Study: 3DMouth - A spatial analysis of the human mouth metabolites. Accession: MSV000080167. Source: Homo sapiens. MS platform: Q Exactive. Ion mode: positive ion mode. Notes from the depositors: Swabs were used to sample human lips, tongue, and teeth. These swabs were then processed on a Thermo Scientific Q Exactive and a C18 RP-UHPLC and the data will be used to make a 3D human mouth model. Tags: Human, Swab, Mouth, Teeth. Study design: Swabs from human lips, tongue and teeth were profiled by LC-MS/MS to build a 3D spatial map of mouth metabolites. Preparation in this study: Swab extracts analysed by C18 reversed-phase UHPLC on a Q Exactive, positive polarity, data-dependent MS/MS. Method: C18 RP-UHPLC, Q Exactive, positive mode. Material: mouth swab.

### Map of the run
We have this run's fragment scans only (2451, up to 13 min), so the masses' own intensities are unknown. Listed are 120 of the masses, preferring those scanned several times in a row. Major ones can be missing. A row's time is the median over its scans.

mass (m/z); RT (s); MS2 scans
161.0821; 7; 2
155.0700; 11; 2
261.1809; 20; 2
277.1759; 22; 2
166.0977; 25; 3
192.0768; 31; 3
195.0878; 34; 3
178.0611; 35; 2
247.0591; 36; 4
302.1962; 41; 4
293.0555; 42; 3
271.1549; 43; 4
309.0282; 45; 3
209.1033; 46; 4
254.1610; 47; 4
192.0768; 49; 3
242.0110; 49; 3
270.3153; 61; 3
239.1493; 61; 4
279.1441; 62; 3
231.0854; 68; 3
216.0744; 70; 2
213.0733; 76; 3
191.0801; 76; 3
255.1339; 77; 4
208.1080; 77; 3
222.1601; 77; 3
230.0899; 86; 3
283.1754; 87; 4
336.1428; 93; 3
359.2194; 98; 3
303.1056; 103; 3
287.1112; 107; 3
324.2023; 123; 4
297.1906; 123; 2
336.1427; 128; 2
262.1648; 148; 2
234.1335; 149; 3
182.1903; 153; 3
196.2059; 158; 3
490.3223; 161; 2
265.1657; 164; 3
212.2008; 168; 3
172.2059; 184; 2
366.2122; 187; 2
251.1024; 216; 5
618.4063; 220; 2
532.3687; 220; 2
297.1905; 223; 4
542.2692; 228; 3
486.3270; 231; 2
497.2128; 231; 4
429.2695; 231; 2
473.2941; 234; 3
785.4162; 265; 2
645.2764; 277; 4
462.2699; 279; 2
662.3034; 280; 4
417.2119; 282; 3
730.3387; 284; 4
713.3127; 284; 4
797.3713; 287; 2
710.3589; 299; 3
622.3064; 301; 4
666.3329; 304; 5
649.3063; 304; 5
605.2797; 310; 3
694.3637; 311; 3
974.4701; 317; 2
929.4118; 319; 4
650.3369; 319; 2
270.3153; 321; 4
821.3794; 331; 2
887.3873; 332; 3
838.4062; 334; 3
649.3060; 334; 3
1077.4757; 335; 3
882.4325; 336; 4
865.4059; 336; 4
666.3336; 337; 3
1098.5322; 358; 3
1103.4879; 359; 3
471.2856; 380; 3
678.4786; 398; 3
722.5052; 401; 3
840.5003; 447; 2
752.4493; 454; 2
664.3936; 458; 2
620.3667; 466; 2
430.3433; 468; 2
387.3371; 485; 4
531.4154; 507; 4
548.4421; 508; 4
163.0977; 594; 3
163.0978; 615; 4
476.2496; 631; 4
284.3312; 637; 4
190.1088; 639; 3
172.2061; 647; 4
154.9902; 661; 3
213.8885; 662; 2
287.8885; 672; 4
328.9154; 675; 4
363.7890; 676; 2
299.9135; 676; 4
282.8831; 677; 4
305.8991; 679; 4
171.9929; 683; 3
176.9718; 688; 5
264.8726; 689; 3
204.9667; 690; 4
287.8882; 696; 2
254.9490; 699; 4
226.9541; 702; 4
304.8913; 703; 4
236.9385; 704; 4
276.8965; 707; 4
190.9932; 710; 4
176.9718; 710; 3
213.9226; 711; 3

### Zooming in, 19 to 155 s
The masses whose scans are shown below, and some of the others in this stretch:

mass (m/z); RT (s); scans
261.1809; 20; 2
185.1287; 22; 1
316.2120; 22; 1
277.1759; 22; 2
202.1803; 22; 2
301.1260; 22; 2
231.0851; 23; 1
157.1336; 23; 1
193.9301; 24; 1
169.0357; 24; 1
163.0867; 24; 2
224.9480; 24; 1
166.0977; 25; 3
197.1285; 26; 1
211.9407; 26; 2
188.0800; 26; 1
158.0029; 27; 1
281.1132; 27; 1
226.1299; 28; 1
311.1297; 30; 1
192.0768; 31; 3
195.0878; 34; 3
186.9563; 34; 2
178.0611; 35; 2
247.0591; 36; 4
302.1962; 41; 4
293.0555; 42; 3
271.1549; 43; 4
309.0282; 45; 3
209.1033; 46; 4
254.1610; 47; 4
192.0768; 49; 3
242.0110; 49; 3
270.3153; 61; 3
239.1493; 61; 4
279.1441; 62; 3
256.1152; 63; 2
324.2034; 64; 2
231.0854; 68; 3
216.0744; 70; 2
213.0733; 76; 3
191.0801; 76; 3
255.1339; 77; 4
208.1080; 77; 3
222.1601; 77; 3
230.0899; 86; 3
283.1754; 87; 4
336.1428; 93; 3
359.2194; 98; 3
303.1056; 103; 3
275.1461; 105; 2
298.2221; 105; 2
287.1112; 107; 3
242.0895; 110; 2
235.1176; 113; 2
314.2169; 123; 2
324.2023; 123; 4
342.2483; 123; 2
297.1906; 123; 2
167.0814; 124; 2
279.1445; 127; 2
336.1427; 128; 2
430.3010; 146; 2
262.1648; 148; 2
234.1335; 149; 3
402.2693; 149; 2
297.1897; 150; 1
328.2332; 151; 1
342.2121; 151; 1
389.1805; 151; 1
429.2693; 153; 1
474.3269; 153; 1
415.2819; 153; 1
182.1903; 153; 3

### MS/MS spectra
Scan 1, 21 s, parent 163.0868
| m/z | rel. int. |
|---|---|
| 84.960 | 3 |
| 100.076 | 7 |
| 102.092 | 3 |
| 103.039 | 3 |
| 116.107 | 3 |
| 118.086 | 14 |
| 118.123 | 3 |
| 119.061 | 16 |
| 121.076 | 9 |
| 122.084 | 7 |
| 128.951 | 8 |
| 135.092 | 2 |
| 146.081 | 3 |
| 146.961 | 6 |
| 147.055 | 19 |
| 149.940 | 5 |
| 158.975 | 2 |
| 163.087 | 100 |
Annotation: Likely formula C9H10N2O ([M+H]+, ion C9H11N2O+).

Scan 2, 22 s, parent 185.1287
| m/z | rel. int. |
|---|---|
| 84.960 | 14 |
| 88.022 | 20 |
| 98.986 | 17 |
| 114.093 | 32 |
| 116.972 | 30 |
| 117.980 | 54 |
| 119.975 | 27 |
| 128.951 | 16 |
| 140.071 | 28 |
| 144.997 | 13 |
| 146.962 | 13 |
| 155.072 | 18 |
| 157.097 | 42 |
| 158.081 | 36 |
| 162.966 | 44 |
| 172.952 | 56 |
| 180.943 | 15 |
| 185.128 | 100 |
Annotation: Ion formula probably C9H17N2O2+. A better scan would help confirm this. Much of the strong signal is not assigned to this ion.

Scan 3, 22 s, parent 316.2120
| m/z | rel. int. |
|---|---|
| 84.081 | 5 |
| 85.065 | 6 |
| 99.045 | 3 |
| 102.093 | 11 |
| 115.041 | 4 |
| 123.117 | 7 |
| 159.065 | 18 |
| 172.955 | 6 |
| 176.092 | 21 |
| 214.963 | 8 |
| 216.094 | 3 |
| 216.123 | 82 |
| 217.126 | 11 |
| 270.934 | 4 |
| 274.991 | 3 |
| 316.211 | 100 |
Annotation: Tentatively COC(=O)CCC(=O)OCCN1C(C)(C)CC(O)CC1(C)C (C16H29NO5, [M+H]+).
Peak formulas, by exact mass: m/z 84.081 C5H10N+; m/z 85.065 C5H9O+; m/z 99.045 C5H7O2+; m/z 102.093 C5H12NO+; m/z 115.041 C5H7O3+; m/z 123.117 C9H15+; m/z 159.065 C7H11O4+; m/z 176.092 C7H14NO4+; m/z 216.123 C10H18NO4+; m/z 316.211 C16H30NO5+ precursor
Chance of each structure for C16H29NO5 [M+H]+: COC(=O)CCC(=O)OCCN1C(C)(C)CC(O)CC1(C)C (0.63); C=C(CC(=O)OC)OOCCN1C(C)(C)CC(O)CC1(C)C (0.06); COC(=O)CCC(=O)OCCN1C(C)(C)CCC(O)C1(C)C (0.03); none of these (0.28)

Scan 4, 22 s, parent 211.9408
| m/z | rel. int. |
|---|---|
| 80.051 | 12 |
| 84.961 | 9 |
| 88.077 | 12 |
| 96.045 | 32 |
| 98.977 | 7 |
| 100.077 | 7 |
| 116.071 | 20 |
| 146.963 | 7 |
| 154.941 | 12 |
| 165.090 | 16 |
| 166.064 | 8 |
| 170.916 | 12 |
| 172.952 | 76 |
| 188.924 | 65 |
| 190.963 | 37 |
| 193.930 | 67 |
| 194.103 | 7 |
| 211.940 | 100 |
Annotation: Probably not a sample metabolite as such: iron adduct ion, FeC3H7NO4Cl+.

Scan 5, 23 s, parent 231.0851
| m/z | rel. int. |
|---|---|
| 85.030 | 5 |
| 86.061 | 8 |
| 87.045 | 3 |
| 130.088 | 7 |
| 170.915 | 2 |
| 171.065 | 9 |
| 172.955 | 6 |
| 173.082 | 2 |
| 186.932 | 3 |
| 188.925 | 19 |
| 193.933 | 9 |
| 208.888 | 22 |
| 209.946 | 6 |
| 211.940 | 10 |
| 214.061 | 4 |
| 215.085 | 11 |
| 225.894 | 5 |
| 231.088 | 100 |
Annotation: Neutral losses: C2H4O2 to 171.065. Low-mass fragments fit 87.045 C4H7O2+, 86.061 C4H8NO+. Formula: undetermined. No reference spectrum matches.

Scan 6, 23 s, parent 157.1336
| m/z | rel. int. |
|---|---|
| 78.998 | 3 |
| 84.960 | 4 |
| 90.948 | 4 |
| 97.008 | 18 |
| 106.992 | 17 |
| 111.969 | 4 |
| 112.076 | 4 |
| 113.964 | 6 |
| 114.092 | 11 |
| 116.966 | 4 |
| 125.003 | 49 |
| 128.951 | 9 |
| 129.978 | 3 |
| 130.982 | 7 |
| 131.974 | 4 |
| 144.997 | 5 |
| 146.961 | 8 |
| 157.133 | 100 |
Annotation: Ion formula probably C8H17N2O+. A better scan would help confirm this.

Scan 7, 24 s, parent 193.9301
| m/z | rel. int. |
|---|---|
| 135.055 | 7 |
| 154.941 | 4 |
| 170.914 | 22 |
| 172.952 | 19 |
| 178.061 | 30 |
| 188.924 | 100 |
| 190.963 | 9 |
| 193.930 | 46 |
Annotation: Probably not a sample metabolite as such: iron adduct ion, FeC3H5NO3Cl+.

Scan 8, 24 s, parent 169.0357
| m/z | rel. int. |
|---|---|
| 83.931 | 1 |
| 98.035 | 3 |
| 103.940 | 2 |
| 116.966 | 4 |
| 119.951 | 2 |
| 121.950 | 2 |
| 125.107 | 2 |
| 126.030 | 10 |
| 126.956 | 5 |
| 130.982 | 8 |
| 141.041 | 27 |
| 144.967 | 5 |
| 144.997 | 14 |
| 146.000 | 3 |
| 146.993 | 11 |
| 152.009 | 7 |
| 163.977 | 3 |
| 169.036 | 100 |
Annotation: Tentatively Uric acid, O=c1[nH]c(=O)c2[nH]c(O)nc2[nH]1 or a related isomer (C5H4N4O3, [M+H]+).
Peak formulas, by exact mass: m/z 98.035 C3H4N3O+; m/z 126.030 C4H4N3O2+; m/z 141.041 C4H5N4O2+; m/z 169.036 C5H5N4O3+ precursor
Chance of each structure for C5H4N4O3 [M+H]+: Uric acid, O=c1[nH]c(=O)c2[nH]c(O)nc2[nH]1 (0.48); 2,4-dihydro-1H-pyrazolo[4,3-d]pyrimidine-3,5,7-trione, O=c1[nH]c(=O)c2[nH][nH]c(=O)c2[nH]1 (0.03); none of these (0.49)

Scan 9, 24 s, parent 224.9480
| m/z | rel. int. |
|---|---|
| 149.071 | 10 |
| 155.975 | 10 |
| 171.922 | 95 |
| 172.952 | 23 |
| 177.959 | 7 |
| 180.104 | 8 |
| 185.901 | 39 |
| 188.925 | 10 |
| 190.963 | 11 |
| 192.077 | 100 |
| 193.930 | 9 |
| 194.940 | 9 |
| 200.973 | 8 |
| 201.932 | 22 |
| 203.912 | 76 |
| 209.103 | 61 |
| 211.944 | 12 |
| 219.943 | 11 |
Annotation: Reads as inorganic or metal-containing ion.

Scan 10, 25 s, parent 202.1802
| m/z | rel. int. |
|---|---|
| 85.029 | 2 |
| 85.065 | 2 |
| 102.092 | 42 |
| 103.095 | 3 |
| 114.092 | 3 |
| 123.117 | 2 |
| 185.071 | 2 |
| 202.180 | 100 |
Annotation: [M+H]+ of C11H23NO2, probably 4-Hydroxy-1-(2-hydroxyethyl)-2,2,6,6-tetramethylpiperidine, CC1(C)CC(O)CC(C)(C)N1CCO.
Peak formulas, by exact mass: m/z 85.029 C4H5O2+; m/z 85.065 C5H9O+; m/z 102.092 C5H12NO+; m/z 114.092 C6H12NO+; m/z 123.117 C9H15+; m/z 202.180 C11H24NO2+ precursor
Chance of each structure for C11H23NO2 [M+H]+: 4-Hydroxy-1-(2-hydroxyethyl)-2,2,6,6-tetramethylpiperidine, CC1(C)CC(O)CC(C)(C)N1CCO (0.77); 1-hydroxy-2,2,6-trimethyl-6-propylpiperidin-4-ol, CCCC1(C)CC(O)CC(C)(C)N1O (0.03); none of these (0.20)

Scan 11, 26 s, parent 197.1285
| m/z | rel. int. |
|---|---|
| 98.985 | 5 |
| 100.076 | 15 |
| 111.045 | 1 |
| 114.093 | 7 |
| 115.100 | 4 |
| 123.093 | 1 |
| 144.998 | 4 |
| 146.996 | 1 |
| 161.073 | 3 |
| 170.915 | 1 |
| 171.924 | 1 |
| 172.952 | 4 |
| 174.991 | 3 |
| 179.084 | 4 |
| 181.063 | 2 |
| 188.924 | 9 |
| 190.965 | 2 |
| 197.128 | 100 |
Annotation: Ion formula probably C10H17N2O2+.

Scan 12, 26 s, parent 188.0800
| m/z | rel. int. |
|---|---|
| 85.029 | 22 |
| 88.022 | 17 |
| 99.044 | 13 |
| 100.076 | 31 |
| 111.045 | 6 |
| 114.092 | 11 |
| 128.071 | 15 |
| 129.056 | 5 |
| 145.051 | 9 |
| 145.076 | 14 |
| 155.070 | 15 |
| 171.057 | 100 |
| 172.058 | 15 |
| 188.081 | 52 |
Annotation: Ion formula probably C8H11N3NaO+. Another ion of the same compound would help confirm this.

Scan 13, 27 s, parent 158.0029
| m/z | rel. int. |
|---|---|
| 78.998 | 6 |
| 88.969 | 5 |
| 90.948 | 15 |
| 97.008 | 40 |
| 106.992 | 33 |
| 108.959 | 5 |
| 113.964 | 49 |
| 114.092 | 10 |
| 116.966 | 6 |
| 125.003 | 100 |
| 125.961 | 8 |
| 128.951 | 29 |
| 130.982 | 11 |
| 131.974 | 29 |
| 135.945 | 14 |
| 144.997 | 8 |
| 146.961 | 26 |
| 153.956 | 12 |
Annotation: Reads as inorganic or metal-containing ion.

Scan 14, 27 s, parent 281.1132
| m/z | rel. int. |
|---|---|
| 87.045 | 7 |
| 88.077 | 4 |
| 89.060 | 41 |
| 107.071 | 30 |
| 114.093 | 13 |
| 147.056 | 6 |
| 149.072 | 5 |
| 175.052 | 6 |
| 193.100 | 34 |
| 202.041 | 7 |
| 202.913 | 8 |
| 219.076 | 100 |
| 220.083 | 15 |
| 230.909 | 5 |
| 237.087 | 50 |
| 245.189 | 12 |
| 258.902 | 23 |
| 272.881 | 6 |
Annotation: Ion formula probably C13H17N2O5+. A better scan would help confirm this.
Peak formulas, by exact mass: m/z 87.045 C4H7O2+; m/z 88.077 C4H10NO+; m/z 89.060 C4H9O2+; m/z 107.071 C4H11O3+; m/z 114.093 C6H12NO+; m/z 147.056 C8H7N2O+; m/z 149.072 C8H9N2O+; m/z 175.052 C9H7N2O2+; m/z 193.100 C10H13N2O2+; m/z 219.076 C11H11N2O3+; m/z 237.087 C11H13N2O4+
Chance of each structure for C13H18N2O6 [M+H-H2O]+: Cc1ccc(NC(=O)OCCO)cc1NC(=O)OCCO (0.16); none of these (0.84)

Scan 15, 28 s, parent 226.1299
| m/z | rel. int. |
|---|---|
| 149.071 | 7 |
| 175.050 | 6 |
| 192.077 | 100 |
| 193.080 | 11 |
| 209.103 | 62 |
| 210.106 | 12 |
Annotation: Ion formula probably C9H16N5O2+. Much of the strong signal is not assigned to this ion.

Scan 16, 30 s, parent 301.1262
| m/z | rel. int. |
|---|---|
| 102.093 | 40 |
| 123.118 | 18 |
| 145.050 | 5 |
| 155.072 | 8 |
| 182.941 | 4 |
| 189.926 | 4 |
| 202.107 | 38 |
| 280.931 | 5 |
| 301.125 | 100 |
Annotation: Low-mass fragments fit 123.118 C9H15+. Formula: undetermined. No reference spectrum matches.

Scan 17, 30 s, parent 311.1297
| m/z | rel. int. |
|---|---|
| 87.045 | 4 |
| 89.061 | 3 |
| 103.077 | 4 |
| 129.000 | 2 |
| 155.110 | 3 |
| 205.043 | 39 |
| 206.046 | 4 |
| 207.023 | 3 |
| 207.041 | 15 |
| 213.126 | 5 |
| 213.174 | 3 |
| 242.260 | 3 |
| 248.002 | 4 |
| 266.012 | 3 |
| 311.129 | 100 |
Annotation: Low-mass fragments fit 89.061 C4H9O2+, 87.045 C4H7O2+. Formula: undetermined. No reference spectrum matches.

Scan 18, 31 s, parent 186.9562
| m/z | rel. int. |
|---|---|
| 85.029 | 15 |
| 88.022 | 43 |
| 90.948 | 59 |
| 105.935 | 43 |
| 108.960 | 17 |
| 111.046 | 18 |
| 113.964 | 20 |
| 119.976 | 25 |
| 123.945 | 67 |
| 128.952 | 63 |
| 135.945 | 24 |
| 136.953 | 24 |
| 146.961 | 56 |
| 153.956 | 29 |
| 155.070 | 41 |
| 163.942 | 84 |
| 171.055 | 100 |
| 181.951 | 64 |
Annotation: Reads as inorganic or metal-containing ion.

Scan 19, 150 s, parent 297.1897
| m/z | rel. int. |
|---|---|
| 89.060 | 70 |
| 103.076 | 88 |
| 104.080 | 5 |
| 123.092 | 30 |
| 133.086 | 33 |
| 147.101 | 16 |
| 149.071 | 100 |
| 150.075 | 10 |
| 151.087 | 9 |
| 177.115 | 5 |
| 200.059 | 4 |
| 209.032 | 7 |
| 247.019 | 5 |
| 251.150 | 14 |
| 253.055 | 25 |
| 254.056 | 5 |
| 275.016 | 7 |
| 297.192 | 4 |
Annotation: Likely formula C13H28O7 ([M+H]+, ion C13H29O7+).
Peak formulas, by exact mass: m/z 89.060 C4H9O2+; m/z 103.076 C5H11O2+; m/z 147.101 C7H15O3+; m/z 251.150 C11H23O6+; m/z 297.192 C13H29O7+ precursor
Chance of each structure for C13H28O7 [M+H]+: hexaethylene glycol monomethyl ether, COCCOCCOCCOCCOCCOCCO (0.53); none of these (0.47)

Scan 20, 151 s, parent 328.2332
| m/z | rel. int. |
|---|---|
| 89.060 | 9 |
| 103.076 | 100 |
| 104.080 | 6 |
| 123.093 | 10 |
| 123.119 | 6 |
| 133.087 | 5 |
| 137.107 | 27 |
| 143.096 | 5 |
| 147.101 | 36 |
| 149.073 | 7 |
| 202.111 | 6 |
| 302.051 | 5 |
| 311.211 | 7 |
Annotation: Tentatively COCCOCCOCCOCCOCCOCCOC (C14H30O7, [M+NH4]+).
Peak formulas, by exact mass: m/z 89.060 C4H9O2+; m/z 103.076 C5H11O2+; m/z 123.119 C9H15+; m/z 147.101 C7H15O3+; m/z 311.211 C14H31O7+
Chance of each structure for C14H30O7 [M+NH4]+: COCCOCCOCCOCCOCCOCCOC (0.69); none of these (0.31)

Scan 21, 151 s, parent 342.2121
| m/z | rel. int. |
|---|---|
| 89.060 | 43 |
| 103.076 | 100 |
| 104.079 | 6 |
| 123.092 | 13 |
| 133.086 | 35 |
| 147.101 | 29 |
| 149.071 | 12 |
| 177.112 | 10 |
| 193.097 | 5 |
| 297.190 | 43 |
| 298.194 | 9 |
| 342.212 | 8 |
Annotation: Tentatively COCCOCCOCCOCCOCCOCCOC=O or a related isomer (C14H28O8, [M+NH4]+).
Peak formulas, by exact mass: m/z 89.060 C4H9O2+; m/z 103.076 C5H11O2+; m/z 147.101 C7H15O3+; m/z 177.112 C8H17O4+; m/z 297.190 C13H29O7+; m/z 342.212 C14H32NO8+ precursor
Chance of each structure for C14H28O8 [M+NH4]+: COCCOCCOCCOCCOCCOCCOC=O (0.33); none of these (0.67)

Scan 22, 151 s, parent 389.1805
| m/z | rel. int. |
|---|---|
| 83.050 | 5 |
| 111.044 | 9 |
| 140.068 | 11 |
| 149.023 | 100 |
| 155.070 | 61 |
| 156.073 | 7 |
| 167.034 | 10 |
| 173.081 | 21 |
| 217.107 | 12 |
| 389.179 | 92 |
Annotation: Tentatively 1,4,7,14,17-pentaoxacyclotricosane-8,13,18,23-tetrone, O=C1CCCCC(=O)OCCOC(=O)CCCCC(=O)OCCOCCO1 (C18H28O9, [M+H]+).
Peak formulas, by exact mass: m/z 83.050 C5H7O+; m/z 111.044 C6H7O2+; m/z 149.023 C8H5O3+; m/z 167.034 C8H7O4+; m/z 389.179 C18H29O9+ precursor
Chance of each structure for C18H28O9 [M+H]+: 1,4,7,14,17-pentaoxacyclotricosane-8,13,18,23-tetrone, O=C1CCCCC(=O)OCCOC(=O)CCCCC(=O)OCCOCCO1 (0.63); none of these (0.37)

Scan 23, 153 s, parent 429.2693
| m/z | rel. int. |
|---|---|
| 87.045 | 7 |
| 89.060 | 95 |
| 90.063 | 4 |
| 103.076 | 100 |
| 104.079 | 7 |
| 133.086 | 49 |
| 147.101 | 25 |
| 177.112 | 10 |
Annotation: [M+H]+ of C19H40O10, probably nonaethylene glycol monomethyl ether, COCCOCCOCCOCCOCCOCCOCCOCCOCCO. Class: Organooxygen compounds.
Peak formulas, by exact mass: m/z 87.045 C4H7O2+; m/z 89.060 C4H9O2+; m/z 103.076 C5H11O2+; m/z 147.101 C7H15O3+; m/z 177.112 C8H17O4+
Chance of each structure for C19H40O10 [M+H]+: nonaethylene glycol monomethyl ether, COCCOCCOCCOCCOCCOCCOCCOCCOCCO (0.76); none of these (0.24)

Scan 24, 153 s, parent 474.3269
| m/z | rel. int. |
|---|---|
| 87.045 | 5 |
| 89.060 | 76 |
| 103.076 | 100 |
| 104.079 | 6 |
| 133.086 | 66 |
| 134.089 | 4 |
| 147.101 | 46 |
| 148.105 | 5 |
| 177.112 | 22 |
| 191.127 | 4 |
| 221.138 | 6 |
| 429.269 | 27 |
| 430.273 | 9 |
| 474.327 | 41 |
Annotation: Likely formula C21H44O10 ([M+NH4]+, ion C21H48NO10+). A better scan would help confirm this.
Peak formulas, by exact mass: m/z 87.045 C4H7O2+; m/z 89.060 C4H9O2+; m/z 103.076 C5H11O2+; m/z 147.101 C7H15O3+; m/z 177.112 C8H17O4+; m/z 191.127 C9H19O4+; m/z 221.138 C10H21O5+; m/z 429.269 C19H41O10+; m/z 474.327 C21H48NO10+ precursor

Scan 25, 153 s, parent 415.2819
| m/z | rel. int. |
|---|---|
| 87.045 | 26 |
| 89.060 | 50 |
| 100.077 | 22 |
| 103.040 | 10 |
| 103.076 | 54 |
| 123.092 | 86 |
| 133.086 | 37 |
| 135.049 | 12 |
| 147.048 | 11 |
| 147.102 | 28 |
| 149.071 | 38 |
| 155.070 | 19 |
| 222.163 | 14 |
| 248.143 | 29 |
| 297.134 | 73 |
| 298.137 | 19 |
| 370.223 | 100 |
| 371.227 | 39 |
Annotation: Neutral losses: C2H7N to 370.223. Low-mass fragments fit 89.060 C4H9O2+, 87.045 C4H7O2+. Formula: undetermined. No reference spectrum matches.

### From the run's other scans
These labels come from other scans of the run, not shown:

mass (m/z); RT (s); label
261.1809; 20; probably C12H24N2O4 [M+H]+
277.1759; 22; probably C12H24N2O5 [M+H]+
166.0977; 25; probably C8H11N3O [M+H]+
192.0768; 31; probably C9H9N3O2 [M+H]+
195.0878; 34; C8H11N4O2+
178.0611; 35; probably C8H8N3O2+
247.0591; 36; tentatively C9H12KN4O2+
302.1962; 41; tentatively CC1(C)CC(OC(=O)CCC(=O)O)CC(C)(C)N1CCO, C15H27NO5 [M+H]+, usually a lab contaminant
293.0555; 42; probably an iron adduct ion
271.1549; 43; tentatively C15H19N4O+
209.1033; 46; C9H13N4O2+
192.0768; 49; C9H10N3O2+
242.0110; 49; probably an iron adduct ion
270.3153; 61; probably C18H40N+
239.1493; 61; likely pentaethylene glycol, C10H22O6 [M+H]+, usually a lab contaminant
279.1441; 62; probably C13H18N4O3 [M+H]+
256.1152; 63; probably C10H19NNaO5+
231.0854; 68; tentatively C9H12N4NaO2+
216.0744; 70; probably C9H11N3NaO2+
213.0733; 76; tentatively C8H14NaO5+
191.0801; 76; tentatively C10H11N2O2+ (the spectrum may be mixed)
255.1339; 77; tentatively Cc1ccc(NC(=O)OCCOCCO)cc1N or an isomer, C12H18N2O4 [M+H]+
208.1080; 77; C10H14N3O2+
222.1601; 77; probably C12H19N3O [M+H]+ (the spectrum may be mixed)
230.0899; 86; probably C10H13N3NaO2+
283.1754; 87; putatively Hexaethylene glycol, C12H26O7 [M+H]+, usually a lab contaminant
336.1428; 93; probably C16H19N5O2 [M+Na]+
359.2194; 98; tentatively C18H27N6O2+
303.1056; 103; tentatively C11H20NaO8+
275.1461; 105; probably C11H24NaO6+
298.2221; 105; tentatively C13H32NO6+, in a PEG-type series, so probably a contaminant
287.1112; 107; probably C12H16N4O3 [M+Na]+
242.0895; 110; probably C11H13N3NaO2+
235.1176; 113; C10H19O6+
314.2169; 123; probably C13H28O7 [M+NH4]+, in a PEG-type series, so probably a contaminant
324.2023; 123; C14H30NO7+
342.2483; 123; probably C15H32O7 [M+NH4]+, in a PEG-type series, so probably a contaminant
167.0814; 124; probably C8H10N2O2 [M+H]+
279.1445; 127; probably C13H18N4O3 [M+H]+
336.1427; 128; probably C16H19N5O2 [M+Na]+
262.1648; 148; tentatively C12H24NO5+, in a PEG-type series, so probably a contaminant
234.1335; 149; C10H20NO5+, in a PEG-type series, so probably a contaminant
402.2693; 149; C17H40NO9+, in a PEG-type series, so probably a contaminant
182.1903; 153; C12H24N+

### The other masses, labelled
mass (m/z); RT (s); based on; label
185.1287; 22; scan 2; tentatively C9H17N2O2+ (the spectrum may be mixed)
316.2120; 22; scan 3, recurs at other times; tentatively COC(=O)CCC(=O)OCCN1C(C)(C)CC(O)CC1(C)C, C16H29NO5 [M+H]+, usually a lab contaminant (perhaps background, or a peak's tail)
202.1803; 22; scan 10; likely 4-Hydroxy-1-(2-hydroxyethyl)-2,2,6,6-tetramethylpiperidine, C11H23NO2 [M+H]+, usually a lab contaminant
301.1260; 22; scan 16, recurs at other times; unlabelled (perhaps background, or a peak's tail)
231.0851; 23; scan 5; unlabelled
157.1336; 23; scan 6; tentatively C8H17N2O+
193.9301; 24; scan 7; probably an iron adduct ion
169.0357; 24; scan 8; tentatively Uric acid or an isomer, C5H4N4O3 [M+H]+
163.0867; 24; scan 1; probably C9H10N2O [M+H]+
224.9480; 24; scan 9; probably an inorganic or metal-containing ion
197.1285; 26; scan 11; tentatively C10H17N2O2+
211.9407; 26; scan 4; probably an iron adduct ion
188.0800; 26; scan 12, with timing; probably [M+Na]+ of the molecule that gives 166.0977 (C8H11N3O)
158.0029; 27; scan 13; probably an inorganic or metal-containing ion
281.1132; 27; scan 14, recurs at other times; tentatively C13H17N2O5+ (perhaps background, or a peak's tail)
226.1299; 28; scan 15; tentatively C9H16N5O2+ (the spectrum may be mixed)
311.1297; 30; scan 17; unlabelled
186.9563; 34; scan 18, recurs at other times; probably an inorganic or metal-containing ion (perhaps background, or a peak's tail)
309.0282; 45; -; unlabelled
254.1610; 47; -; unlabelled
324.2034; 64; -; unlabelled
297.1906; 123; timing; probably [M+H]+ of the molecule that gives 314.2169 (C13H28O7), in a PEG-type series, so probably a contaminant
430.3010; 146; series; probably an ethoxylated polymer, in a series 44.026 Da apart in neutral mass
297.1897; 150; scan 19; probably C13H28O7 [M+H]+
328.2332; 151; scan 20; tentatively COCCOCCOCCOCCOCCOCCOC, C14H30O7 [M+NH4]+, usually a lab contaminant
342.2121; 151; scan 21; tentatively COCCOCCOCCOCCOCCOCCOC=O or an isomer, C14H28O8 [M+NH4]+, usually a lab contaminant
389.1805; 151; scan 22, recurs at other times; tentatively 1,4,7,14,17-pentaoxacyclotricosane-8,13,18,23-tetrone, C18H28O9 [M+H]+, usually a lab contaminant (perhaps background, or a peak's tail)
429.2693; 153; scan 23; likely nonaethylene glycol monomethyl ether, C19H40O10 [M+H]+, usually a lab contaminant
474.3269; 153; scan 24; probably C21H44O10 [M+NH4]+, in a PEG-type series, so probably a contaminant
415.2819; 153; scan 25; unlabelled

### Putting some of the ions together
- At 25 s, 2 masses probably come from one molecule, C8H11N3O: 166.0977 [M+H]+ and 188.0800 [M+Na]+.
- At 123 s, 2 masses probably come from one molecule, C13H28O7, in a PEG-type series, so probably a contaminant: 314.2169 [M+NH4]+ and 297.1906 [M+H]+.